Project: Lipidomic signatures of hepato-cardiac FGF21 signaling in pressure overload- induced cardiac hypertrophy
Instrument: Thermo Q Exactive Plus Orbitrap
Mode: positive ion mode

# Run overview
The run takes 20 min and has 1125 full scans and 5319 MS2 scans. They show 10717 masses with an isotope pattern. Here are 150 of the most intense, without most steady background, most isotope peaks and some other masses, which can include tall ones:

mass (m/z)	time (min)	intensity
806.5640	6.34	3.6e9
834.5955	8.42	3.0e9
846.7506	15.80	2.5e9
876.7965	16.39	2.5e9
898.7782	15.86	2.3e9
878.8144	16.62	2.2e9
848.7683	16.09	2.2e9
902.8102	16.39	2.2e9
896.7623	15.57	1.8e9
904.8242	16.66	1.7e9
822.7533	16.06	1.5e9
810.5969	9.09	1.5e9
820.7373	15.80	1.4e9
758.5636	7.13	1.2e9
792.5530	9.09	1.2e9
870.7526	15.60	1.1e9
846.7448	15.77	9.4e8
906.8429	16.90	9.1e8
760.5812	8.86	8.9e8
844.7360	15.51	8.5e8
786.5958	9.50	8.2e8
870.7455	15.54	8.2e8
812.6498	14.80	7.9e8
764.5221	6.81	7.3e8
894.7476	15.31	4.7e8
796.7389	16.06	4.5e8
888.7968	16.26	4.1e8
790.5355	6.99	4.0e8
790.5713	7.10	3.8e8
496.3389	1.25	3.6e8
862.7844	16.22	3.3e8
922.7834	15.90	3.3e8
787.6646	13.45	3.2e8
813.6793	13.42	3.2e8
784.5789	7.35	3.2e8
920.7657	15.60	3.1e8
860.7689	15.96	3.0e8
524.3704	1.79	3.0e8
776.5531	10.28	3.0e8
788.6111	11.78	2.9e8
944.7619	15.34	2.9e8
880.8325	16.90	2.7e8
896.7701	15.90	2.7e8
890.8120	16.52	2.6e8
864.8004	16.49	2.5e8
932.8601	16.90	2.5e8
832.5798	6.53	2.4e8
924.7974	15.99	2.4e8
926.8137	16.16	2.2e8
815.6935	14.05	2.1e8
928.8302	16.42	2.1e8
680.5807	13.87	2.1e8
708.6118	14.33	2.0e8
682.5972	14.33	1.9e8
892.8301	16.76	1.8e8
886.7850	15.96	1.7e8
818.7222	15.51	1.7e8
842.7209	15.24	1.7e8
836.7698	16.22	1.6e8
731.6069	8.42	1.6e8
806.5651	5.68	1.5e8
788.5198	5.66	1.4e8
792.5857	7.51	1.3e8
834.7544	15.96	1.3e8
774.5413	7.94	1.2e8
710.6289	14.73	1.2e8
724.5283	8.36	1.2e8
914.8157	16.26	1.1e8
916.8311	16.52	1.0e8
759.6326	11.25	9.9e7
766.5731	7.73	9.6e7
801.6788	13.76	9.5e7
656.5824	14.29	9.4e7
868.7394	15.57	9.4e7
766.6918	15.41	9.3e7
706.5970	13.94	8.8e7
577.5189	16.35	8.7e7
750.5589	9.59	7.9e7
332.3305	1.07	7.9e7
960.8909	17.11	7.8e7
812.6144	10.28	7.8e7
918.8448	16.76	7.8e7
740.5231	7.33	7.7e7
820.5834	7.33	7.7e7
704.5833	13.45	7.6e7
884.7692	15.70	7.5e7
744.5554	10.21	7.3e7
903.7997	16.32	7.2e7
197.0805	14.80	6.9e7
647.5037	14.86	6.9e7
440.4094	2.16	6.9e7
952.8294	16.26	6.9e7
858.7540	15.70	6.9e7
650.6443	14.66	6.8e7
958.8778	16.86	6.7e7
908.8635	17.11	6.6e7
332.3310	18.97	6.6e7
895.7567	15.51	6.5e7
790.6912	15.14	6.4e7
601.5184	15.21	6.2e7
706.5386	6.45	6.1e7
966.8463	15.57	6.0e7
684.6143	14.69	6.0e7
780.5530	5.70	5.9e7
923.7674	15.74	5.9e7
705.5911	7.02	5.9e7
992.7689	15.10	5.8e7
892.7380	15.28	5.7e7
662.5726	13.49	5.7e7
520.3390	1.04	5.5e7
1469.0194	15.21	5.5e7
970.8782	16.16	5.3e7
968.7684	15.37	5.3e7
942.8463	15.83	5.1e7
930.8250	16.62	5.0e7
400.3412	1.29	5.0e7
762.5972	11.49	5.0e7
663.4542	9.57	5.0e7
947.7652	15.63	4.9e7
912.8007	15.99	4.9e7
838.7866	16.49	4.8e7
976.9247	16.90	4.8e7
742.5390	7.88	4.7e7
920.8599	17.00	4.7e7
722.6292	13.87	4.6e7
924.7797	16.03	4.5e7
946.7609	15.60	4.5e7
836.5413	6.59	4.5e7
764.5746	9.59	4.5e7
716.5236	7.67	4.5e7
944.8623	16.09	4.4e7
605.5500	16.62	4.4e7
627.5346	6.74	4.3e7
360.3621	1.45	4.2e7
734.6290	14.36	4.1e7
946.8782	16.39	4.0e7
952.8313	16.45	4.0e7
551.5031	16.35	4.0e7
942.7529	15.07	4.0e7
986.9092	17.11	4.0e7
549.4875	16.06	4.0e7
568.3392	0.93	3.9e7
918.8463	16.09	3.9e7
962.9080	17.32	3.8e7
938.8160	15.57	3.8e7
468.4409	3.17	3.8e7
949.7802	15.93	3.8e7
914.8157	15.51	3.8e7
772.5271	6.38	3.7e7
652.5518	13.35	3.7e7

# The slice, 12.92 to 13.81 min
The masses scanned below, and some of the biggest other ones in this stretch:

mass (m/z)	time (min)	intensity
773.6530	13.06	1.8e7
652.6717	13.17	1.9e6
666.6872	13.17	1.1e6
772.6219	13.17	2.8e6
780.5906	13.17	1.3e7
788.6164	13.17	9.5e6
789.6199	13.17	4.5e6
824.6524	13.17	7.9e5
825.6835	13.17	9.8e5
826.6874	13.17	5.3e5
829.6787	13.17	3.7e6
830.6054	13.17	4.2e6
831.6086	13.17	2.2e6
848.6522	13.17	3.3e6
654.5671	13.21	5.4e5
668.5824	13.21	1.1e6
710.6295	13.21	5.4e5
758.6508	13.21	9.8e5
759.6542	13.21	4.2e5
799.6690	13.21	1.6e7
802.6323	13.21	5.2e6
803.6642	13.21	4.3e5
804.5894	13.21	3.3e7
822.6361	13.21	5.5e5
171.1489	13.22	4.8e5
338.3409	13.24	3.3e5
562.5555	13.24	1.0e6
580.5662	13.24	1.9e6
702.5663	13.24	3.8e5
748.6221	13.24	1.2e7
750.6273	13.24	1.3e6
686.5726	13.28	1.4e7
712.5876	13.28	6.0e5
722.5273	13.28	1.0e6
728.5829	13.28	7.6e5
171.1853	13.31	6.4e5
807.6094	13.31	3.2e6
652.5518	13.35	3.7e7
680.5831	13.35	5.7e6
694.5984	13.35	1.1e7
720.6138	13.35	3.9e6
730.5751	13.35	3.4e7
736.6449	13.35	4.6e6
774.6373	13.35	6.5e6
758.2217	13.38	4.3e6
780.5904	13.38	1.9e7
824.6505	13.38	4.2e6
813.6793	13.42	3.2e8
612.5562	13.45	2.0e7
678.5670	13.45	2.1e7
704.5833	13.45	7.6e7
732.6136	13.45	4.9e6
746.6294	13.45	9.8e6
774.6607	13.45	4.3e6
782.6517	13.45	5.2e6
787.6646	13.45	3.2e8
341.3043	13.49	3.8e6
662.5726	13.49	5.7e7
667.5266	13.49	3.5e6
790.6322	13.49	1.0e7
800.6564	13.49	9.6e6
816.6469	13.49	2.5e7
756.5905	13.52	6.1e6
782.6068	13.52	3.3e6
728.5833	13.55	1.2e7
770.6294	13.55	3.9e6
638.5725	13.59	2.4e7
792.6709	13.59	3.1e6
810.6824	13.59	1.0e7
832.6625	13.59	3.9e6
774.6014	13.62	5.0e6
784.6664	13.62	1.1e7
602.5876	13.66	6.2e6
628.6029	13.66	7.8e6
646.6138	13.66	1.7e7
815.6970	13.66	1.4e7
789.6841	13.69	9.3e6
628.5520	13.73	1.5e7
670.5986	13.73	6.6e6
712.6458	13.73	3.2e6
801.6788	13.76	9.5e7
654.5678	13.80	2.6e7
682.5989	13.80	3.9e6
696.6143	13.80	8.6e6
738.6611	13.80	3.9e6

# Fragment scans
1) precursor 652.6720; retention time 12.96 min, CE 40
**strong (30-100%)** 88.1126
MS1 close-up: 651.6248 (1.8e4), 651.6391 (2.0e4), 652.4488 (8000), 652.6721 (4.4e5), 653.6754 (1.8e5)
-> By mass alone: 88.1126 C5H14N+. Ranked ion formulas (unconfirmed): C46H86N+, score 0.25.

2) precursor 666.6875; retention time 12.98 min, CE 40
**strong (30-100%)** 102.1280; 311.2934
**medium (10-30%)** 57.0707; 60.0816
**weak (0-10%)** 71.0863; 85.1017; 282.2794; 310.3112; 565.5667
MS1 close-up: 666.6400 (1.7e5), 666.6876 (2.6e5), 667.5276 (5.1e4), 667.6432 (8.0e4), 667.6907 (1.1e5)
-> By mass alone: 102.1280 C6H16N+, 60.0816 C3H10N+, 57.0707 C4H9+. Ranked ion formulas (unconfirmed): C42H88N3O2+, score 0.08.

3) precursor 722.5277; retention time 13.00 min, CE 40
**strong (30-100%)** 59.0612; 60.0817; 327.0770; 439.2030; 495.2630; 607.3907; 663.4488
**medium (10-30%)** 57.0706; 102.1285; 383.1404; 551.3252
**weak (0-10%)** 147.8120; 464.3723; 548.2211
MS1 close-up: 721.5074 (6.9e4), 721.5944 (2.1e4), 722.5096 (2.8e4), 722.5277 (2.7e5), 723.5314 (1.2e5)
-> By mass alone: 102.1285 C6H16N+, 60.0817 C3H10N+, 59.0612 C2H7N2+, 57.0706 C4H9+.

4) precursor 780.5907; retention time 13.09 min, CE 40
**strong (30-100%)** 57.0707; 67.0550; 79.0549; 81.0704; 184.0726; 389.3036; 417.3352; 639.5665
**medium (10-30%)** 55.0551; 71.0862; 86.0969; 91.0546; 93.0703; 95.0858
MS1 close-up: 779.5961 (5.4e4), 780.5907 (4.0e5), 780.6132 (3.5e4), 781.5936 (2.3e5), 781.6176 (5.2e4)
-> Ion formula probably C45H83NO7P+.
Peak assignments: 55.0551 C4H7+; 57.0707 C4H9+; 67.0550 C5H7+; 71.0862 C5H11+; 79.0549 C6H7+; 81.0704 C6H9+; 86.0969 C5H12N+; 91.0546 C7H7+; 93.0703 C7H9+; 95.0858 C7H11+; 417.3352 C27H45O3+

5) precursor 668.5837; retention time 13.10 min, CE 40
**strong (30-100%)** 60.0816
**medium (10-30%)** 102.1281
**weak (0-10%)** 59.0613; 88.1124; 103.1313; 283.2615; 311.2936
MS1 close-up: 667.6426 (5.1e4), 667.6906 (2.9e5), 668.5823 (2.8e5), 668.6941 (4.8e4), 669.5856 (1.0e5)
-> By mass alone: 102.1281 C6H16N+, 88.1124 C5H14N+, 60.0816 C3H10N+.

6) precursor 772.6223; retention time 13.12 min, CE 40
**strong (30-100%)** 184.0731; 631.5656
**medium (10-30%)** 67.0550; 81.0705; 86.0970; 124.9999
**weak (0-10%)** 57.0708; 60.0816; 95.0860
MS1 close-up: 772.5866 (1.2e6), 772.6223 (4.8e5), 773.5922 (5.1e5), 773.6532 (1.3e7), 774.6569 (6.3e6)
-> Lipid PC O-36:2 (C44H86NO7P, [M+H]+); chains and positions are not fixed.
Peak assignments: 57.0708 C4H9+; 60.0816 C3H10N+; 67.0550 C5H7+; 81.0705 C6H9+; 86.0970 C5H12N+; 95.0860 C7H11+; 124.9999 C2H6O4P+; 184.0731 C5H15NO4P+; 631.5656 C41H75O4+

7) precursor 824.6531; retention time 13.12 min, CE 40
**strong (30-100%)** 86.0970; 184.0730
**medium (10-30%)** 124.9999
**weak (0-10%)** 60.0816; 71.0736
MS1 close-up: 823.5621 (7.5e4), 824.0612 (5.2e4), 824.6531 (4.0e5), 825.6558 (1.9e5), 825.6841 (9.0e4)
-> Likely formula C48H90NO7P ([M+H]+, ion C48H91NO7P+). Class: Glycerophospholipids.
Peak assignments: 60.0816 C3H10N+; 86.0970 C5H12N+; 124.9999 C2H6O4P+; 184.0730 C5H15NO4P+

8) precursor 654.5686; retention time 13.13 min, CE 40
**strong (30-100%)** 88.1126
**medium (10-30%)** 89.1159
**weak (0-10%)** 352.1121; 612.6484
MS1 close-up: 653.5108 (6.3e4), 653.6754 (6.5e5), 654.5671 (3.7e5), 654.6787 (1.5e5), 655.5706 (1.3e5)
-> By mass alone: 88.1126 C5H14N+. Ranked ion formulas (unconfirmed): C39H76NO6+, score 0.25.

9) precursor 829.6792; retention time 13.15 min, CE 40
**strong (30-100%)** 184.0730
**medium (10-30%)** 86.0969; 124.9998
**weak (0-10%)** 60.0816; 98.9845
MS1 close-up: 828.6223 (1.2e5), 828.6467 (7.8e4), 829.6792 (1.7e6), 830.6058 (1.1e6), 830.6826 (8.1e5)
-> Ion formula probably C47H94N2O7P+.
Peak assignments: 60.0816 C3H10N+; 86.0969 C5H12N+; 98.9845 H4O4P+; 124.9998 C2H6O4P+; 184.0730 C5H15NO4P+

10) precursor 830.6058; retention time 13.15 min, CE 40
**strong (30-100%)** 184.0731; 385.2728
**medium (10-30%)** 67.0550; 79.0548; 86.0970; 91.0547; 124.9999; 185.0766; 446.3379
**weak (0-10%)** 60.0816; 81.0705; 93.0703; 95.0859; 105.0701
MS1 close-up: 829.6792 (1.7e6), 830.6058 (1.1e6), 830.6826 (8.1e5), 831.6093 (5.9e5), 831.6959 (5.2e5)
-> Composition C49H85NO7P+; not identified further. Class: Glycerophospholipids.
Peak assignments: 60.0816 C3H10N+; 67.0550 C5H7+; 79.0548 C6H7+; 81.0705 C6H9+; 86.0970 C5H12N+; 91.0547 C7H7+; 93.0703 C7H9+; 95.0859 C7H11+; 105.0701 C8H9+; 124.9999 C2H6O4P+; 184.0731 C5H15NO4P+; 446.3379 C28H46O4+•

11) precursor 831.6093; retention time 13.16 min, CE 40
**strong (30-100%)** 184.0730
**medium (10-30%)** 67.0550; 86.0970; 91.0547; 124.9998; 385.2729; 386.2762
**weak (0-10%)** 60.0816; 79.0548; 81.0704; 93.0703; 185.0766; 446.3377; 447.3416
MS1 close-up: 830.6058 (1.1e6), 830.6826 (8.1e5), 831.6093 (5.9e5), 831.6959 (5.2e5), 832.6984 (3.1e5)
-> Composition C49H85NO7P+; not identified further. Class: Glycerophospholipids. What was isolated is the M+1 isotope of that ion.

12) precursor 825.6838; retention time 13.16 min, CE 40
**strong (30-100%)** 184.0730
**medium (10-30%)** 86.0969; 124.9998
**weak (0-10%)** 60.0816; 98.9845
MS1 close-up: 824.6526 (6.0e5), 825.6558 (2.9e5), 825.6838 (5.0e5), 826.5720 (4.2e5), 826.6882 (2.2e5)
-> Composition C48H94N2O6P+; not identified further.
Peak assignments: 60.0816 C3H10N+; 86.0969 C5H12N+; 98.9845 H4O4P+; 124.9998 C2H6O4P+; 184.0730 C5H15NO4P+

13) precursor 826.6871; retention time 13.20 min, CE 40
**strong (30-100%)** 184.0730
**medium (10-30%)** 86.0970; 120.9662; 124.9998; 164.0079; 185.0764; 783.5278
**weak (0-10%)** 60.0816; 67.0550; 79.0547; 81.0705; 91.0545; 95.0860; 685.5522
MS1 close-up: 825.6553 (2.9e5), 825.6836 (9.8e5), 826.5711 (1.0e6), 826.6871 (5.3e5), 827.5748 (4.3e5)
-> Lipid SM 43:3;O2 (C48H93N2O6P, [M+H]+); chains and positions are not fixed. What was isolated is the M+1 isotope of that ion. The spectrum may be mixed.

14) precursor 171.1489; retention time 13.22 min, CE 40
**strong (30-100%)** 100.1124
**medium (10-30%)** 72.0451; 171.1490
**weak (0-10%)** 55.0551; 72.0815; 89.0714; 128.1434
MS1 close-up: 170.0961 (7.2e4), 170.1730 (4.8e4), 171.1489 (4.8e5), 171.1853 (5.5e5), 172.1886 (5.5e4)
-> Likely formula C9H18N2O ([M+H]+, ion C9H19N2O+). The spectrum may be mixed.
Peak assignments: 55.0551 C4H7+; 72.0451 C3H6NO+ loss of C6H13N; 72.0815 C4H10N+ loss of C5H9NO; 89.0714 C3H9N2O+ loss of C6H10; 100.1124 C6H14N+ loss of C3H5NO; 128.1434 C8H18N+ loss of HNCO; 171.1490 C9H19N2O+ (precursor)
Ranked candidates for C9H18N2O [M+H]+: 2-amino-N-cyclohexylpropanamide, CC(N)C(=O)NC1CCCCC1 0.21; other 0.79

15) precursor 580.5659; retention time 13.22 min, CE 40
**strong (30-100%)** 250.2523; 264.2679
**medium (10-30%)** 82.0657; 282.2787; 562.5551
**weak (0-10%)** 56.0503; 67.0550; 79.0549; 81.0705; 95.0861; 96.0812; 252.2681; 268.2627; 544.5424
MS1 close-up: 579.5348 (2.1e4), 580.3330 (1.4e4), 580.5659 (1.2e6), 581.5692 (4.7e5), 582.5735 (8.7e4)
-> Level 3: Cer 37:1;O2 | C37H73NO3 | [M+H]+.
Peak assignments: 56.0503 C3H6N+; 67.0550 C5H7+; 79.0549 C6H7+; 81.0705 C6H9+; 82.0657 C5H8N+; 95.0861 C7H11+; 96.0812 C6H10N+; 250.2523 C17H32N+; 252.2681 C17H34N+; 264.2679 C18H34N+; 268.2627 C17H34NO+; 282.2787 C18H36NO+; 562.5551 C37H72NO2+ loss of H2O

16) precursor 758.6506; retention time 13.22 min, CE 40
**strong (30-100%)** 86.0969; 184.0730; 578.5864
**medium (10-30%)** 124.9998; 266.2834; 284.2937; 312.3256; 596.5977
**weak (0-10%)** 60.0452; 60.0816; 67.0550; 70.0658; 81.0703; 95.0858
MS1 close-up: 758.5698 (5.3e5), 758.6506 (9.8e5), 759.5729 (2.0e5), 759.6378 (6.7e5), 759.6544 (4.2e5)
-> Precursor loses C6H10O5 to 596.5977, C6H12O6 to 578.5864. By mass alone: 95.0858 C7H11+, 86.0969 C5H12N+, 81.0703 C6H9+, 67.0550 C5H7+, 60.0816 C3H10N+, 60.0452 C2H6NO+.

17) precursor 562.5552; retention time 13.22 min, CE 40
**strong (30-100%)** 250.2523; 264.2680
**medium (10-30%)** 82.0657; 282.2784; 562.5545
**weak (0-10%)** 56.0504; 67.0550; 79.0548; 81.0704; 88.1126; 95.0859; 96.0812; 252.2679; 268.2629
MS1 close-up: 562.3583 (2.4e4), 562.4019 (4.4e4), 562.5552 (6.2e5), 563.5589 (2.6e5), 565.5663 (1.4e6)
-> Elutes with scan 15, and together they fit one molecule, C37H73NO3, as [M+H]+ there and [M+H-H2O]+ here. That would make the ion C37H72NO2+.
Peak assignments: 56.0504 C3H6N+; 67.0550 C5H7+; 79.0548 C6H7+; 81.0704 C6H9+; 82.0657 C5H8N+; 88.1126 C5H14N+; 95.0859 C7H11+; 96.0812 C6H10N+; 250.2523 C17H32N+; 252.2679 C17H34N+; 264.2680 C18H34N+; 268.2629 C17H34NO+; 282.2784 C18H36NO+; 562.5545 C37H72NO2+ (precursor)

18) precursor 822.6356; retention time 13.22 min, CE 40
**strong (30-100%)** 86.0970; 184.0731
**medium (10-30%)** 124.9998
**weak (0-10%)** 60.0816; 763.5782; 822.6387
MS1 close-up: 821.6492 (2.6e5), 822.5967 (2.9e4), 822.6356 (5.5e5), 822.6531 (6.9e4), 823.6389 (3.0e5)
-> Probably PC O-40:5, C48H88NO7P, as [M+H]+.
Peak assignments: 60.0816 C3H10N+; 86.0970 C5H12N+; 124.9998 C2H6O4P+; 184.0731 C5H15NO4P+; 822.6387 C48H89NO7P+ (precursor)

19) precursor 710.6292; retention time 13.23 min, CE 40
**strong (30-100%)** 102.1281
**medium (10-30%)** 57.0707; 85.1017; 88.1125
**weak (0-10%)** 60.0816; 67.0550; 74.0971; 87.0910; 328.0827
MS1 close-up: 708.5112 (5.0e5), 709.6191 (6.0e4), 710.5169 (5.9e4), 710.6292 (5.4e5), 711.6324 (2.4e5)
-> Precursor ion composition C43H84NO6+; no structure assigned.
Peak assignments: 57.0707 C4H9+; 67.0550 C5H7+; 85.1017 C6H13+

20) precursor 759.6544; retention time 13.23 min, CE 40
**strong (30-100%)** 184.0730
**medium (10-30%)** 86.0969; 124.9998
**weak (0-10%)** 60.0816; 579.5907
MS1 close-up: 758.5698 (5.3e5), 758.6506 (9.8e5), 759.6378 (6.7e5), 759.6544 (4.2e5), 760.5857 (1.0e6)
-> By mass alone: 86.0969 C5H12N+, 60.0816 C3H10N+. The spectrum may be mixed.

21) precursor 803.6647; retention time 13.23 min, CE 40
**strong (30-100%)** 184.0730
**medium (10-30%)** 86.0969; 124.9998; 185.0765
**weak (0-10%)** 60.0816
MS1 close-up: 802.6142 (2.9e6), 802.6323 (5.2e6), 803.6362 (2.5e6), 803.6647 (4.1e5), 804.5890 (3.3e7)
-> By mass alone: 86.0969 C5H12N+, 60.0816 C3H10N+. The spectrum may be mixed.

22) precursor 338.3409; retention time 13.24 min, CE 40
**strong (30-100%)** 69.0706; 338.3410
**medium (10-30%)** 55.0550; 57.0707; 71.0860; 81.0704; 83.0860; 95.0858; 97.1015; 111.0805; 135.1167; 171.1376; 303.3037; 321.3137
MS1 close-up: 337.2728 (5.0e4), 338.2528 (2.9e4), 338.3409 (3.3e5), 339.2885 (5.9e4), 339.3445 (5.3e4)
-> Composition C22H44NO+; not identified further.
Peak assignments: 55.0550 C4H7+; 57.0707 C4H9+; 69.0706 C5H9+; 71.0860 C5H11+; 81.0704 C6H9+; 83.0860 C6H11+; 95.0858 C7H11+; 97.1015 C7H13+; 111.0805 C7H11O+; 135.1167 C10H15+; 338.3410 C22H44NO+ (precursor)

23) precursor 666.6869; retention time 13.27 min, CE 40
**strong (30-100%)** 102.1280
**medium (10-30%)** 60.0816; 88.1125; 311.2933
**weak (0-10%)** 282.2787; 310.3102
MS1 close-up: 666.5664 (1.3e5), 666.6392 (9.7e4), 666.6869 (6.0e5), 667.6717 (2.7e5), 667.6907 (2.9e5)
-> By mass alone: 102.1280 C6H16N+, 88.1125 C5H14N+, 60.0816 C3H10N+. Ranked ion formulas (unconfirmed): C47H88N+, score 0.27; C42H88N3O2+, score 0.08.

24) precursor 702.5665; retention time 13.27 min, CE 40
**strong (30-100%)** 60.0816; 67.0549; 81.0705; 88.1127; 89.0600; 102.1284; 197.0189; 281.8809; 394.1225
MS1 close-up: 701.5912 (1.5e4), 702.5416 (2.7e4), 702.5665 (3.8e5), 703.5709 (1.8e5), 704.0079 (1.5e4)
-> Ion formula probably C41H77NNaO6+. This ion alone may not settle the call.
Peak assignments: 60.0816 C3H10N+; 67.0549 C5H7+; 81.0705 C6H9+; 88.1127 C5H14N+; 102.1284 C6H16N+

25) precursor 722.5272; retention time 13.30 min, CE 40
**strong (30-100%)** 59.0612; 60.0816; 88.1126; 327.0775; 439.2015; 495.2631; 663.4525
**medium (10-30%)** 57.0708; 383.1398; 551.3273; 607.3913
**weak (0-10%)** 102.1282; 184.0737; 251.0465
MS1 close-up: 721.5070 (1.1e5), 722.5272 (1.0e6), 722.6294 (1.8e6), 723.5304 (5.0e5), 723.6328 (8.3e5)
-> By mass alone: 102.1282 C6H16N+, 88.1126 C5H14N+, 60.0816 C3H10N+, 59.0612 C2H7N2+, 57.0708 C4H9+. The spectrum may be mixed.

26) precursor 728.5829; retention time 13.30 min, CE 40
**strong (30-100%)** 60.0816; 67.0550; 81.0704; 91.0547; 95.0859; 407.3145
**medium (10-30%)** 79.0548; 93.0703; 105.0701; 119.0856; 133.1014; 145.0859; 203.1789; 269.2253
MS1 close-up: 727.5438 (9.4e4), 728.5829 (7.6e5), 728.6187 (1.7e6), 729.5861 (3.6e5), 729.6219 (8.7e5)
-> Ranked ion formulas (unconfirmed): C45H78NO6+, score 0.56. If C45H78NO6+: fragment formulas: 407.3145 C25H43O4+, 203.1789 C15H23+, 145.0859 C7H13O3+, 133.1014 C10H13+, 119.0856 C9H11+, 105.0701 C8H9+, 95.0859 C7H11+, 93.0703 C7H9+, 91.0547 C7H7+, 81.0704 C6H9+, 79.0548 C6H7+, 67.0550 C5H7+. The spectrum may be mixed.

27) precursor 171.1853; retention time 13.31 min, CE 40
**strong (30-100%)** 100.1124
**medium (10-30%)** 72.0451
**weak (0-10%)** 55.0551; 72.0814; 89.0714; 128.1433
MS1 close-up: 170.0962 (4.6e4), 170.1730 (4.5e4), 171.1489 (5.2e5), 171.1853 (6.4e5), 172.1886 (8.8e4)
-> Likely formula C10H22N2 ([M+H]+, ion C10H23N2+).
Peak assignments: 55.0551 C4H7+; 72.0814 C4H10N+ loss of C6H13N; 100.1124 C6H14N+ loss of C4H9N; 128.1433 C8H18N+ loss of C2H5N

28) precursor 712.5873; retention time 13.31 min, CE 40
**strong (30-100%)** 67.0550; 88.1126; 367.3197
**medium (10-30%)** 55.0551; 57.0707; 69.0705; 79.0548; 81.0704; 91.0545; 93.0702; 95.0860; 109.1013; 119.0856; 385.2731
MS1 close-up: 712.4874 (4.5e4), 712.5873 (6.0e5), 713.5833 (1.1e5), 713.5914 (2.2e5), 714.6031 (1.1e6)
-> Composition C45H78NO5+; not identified further. Class: Glycerolipids.
Peak assignments: 55.0551 C4H7+; 57.0707 C4H9+; 67.0550 C5H7+; 69.0705 C5H9+; 79.0548 C6H7+; 81.0704 C6H9+; 91.0545 C7H7+; 93.0702 C7H9+; 95.0860 C7H11+; 109.1013 C8H13+; 119.0856 C9H11+; 367.3197 C23H43O3+; 385.2731 C25H37O3+

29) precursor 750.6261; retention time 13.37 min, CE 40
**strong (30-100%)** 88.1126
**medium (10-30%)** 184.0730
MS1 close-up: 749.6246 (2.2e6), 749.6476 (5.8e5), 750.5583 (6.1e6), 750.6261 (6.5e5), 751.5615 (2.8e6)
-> A weak lead: PC O-34:0, C42H86NO7P, [M+H]+. What was isolated is the M+2 isotope of that ion. The spectrum may be mixed.

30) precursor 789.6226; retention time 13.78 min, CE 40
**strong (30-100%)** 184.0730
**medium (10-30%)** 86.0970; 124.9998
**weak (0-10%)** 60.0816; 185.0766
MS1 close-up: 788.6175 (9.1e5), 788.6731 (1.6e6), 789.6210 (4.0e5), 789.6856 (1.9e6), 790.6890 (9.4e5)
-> Probably PC 36:1, C44H86NO8P, as [M+H]+. What was isolated is the M+1 isotope of that ion. The spectrum may be mixed.

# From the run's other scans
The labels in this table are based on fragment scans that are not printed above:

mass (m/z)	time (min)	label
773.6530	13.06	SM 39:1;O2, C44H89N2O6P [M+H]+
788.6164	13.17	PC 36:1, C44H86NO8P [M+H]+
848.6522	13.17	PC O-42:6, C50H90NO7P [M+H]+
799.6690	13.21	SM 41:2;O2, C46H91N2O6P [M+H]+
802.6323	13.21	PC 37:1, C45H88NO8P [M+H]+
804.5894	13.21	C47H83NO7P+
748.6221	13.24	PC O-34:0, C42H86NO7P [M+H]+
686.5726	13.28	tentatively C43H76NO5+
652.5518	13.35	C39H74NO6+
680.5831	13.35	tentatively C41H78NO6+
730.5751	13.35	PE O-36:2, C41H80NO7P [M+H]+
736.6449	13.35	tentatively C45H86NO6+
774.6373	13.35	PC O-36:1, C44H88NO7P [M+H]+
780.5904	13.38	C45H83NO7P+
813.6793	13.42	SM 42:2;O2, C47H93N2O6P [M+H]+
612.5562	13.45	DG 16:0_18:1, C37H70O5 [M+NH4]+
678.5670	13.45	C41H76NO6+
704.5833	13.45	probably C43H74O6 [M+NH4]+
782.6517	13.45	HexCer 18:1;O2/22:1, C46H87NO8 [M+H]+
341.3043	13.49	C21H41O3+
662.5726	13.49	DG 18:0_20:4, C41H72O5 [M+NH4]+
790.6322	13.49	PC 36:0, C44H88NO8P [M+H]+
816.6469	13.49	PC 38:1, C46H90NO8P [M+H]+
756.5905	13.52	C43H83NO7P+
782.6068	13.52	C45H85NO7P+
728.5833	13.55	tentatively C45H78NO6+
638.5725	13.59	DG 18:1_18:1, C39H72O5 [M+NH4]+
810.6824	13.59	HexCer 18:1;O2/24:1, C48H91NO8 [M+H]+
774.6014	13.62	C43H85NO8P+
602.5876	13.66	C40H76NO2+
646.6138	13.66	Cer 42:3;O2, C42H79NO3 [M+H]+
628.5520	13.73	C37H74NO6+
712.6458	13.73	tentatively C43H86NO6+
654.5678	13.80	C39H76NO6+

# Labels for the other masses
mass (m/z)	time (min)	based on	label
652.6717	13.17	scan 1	unlabelled
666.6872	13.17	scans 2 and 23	unlabelled
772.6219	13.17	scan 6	PC O-36:2, C44H86NO7P [M+H]+
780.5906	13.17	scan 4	tentatively C45H83NO7P+
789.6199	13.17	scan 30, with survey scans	probably an isotope peak of 788.6164
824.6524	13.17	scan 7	probably C48H90NO7P [M+H]+
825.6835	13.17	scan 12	C48H94N2O6P+
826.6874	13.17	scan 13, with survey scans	probably an isotope peak of 825.6835
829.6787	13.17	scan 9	tentatively C47H94N2O7P+
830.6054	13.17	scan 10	C49H85NO7P+
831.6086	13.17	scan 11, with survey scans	probably an isotope peak of 830.6054
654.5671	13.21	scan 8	unlabelled
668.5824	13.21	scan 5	unlabelled
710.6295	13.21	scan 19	C43H84NO6+
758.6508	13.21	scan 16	unlabelled
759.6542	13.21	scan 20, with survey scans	probably an isotope peak of 758.6508
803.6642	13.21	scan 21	unlabelled
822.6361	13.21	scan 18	likely PC O-40:5, C48H88NO7P [M+H]+
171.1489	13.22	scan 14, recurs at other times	probably C9H18N2O [M+H]+ (the spectrum may be mixed) (perhaps background, or a peak's tail)
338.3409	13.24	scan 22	C22H44NO+
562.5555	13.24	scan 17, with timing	probably [M+H-H2O]+ of the molecule that gives 580.5662 (Cer 37:1;O2)
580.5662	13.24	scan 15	Cer 37:1;O2, C37H73NO3 [M+H]+
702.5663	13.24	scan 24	tentatively C41H77NNaO6+
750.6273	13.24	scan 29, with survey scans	probably an isotope peak of 748.6221
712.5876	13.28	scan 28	C45H78NO5+
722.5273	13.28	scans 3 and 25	unlabelled
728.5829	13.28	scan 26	unlabelled
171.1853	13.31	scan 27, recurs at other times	probably C10H22N2 [M+H]+ (perhaps background, or a peak's tail)
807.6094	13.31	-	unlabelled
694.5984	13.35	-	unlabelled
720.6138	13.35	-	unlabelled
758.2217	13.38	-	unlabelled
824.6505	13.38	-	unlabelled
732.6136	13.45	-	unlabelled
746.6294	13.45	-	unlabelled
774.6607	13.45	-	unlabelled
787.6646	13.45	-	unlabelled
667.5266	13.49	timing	probably [M+Na]+ of the molecule that gives 662.5726 (DG 18:0_20:4)
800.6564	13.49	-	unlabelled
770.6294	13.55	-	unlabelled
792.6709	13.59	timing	probably [M+H-H2O]+ of the molecule that gives 810.6824 (HexCer 18:1;O2/24:1)
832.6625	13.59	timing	probably [M+Na]+ of the molecule that gives 810.6824 (HexCer 18:1;O2/24:1)
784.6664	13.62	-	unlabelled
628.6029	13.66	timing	probably [M+H-H2O]+ of the molecule that gives 646.6138 (Cer 42:3;O2)
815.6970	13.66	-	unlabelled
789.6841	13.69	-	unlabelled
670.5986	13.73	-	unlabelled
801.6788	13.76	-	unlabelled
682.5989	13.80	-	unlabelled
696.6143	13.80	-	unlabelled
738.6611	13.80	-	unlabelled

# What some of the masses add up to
- At 13.24 min, 2 masses probably come from one molecule, Cer 37:1;O2 (C37H73NO3): 580.5662 [M+H]+ and 562.5555 [M+H-H2O]+.
- At 13.49 min, 2 masses probably come from one molecule, DG 18:0_20:4 (C41H72O5): 662.5726 [M+NH4]+ and 667.5266 [M+Na]+.
- At 13.59 min, 3 masses probably come from one molecule, HexCer 18:1;O2/24:1 (C48H91NO8): 810.6824 [M+H]+, 832.6625 [M+Na]+ and 792.6709 [M+H-H2O]+.
- At 13.66 min, 2 masses probably come from one molecule, Cer 42:3;O2 (C42H79NO3): 646.6138 [M+H]+ and 628.6029 [M+H-H2O]+.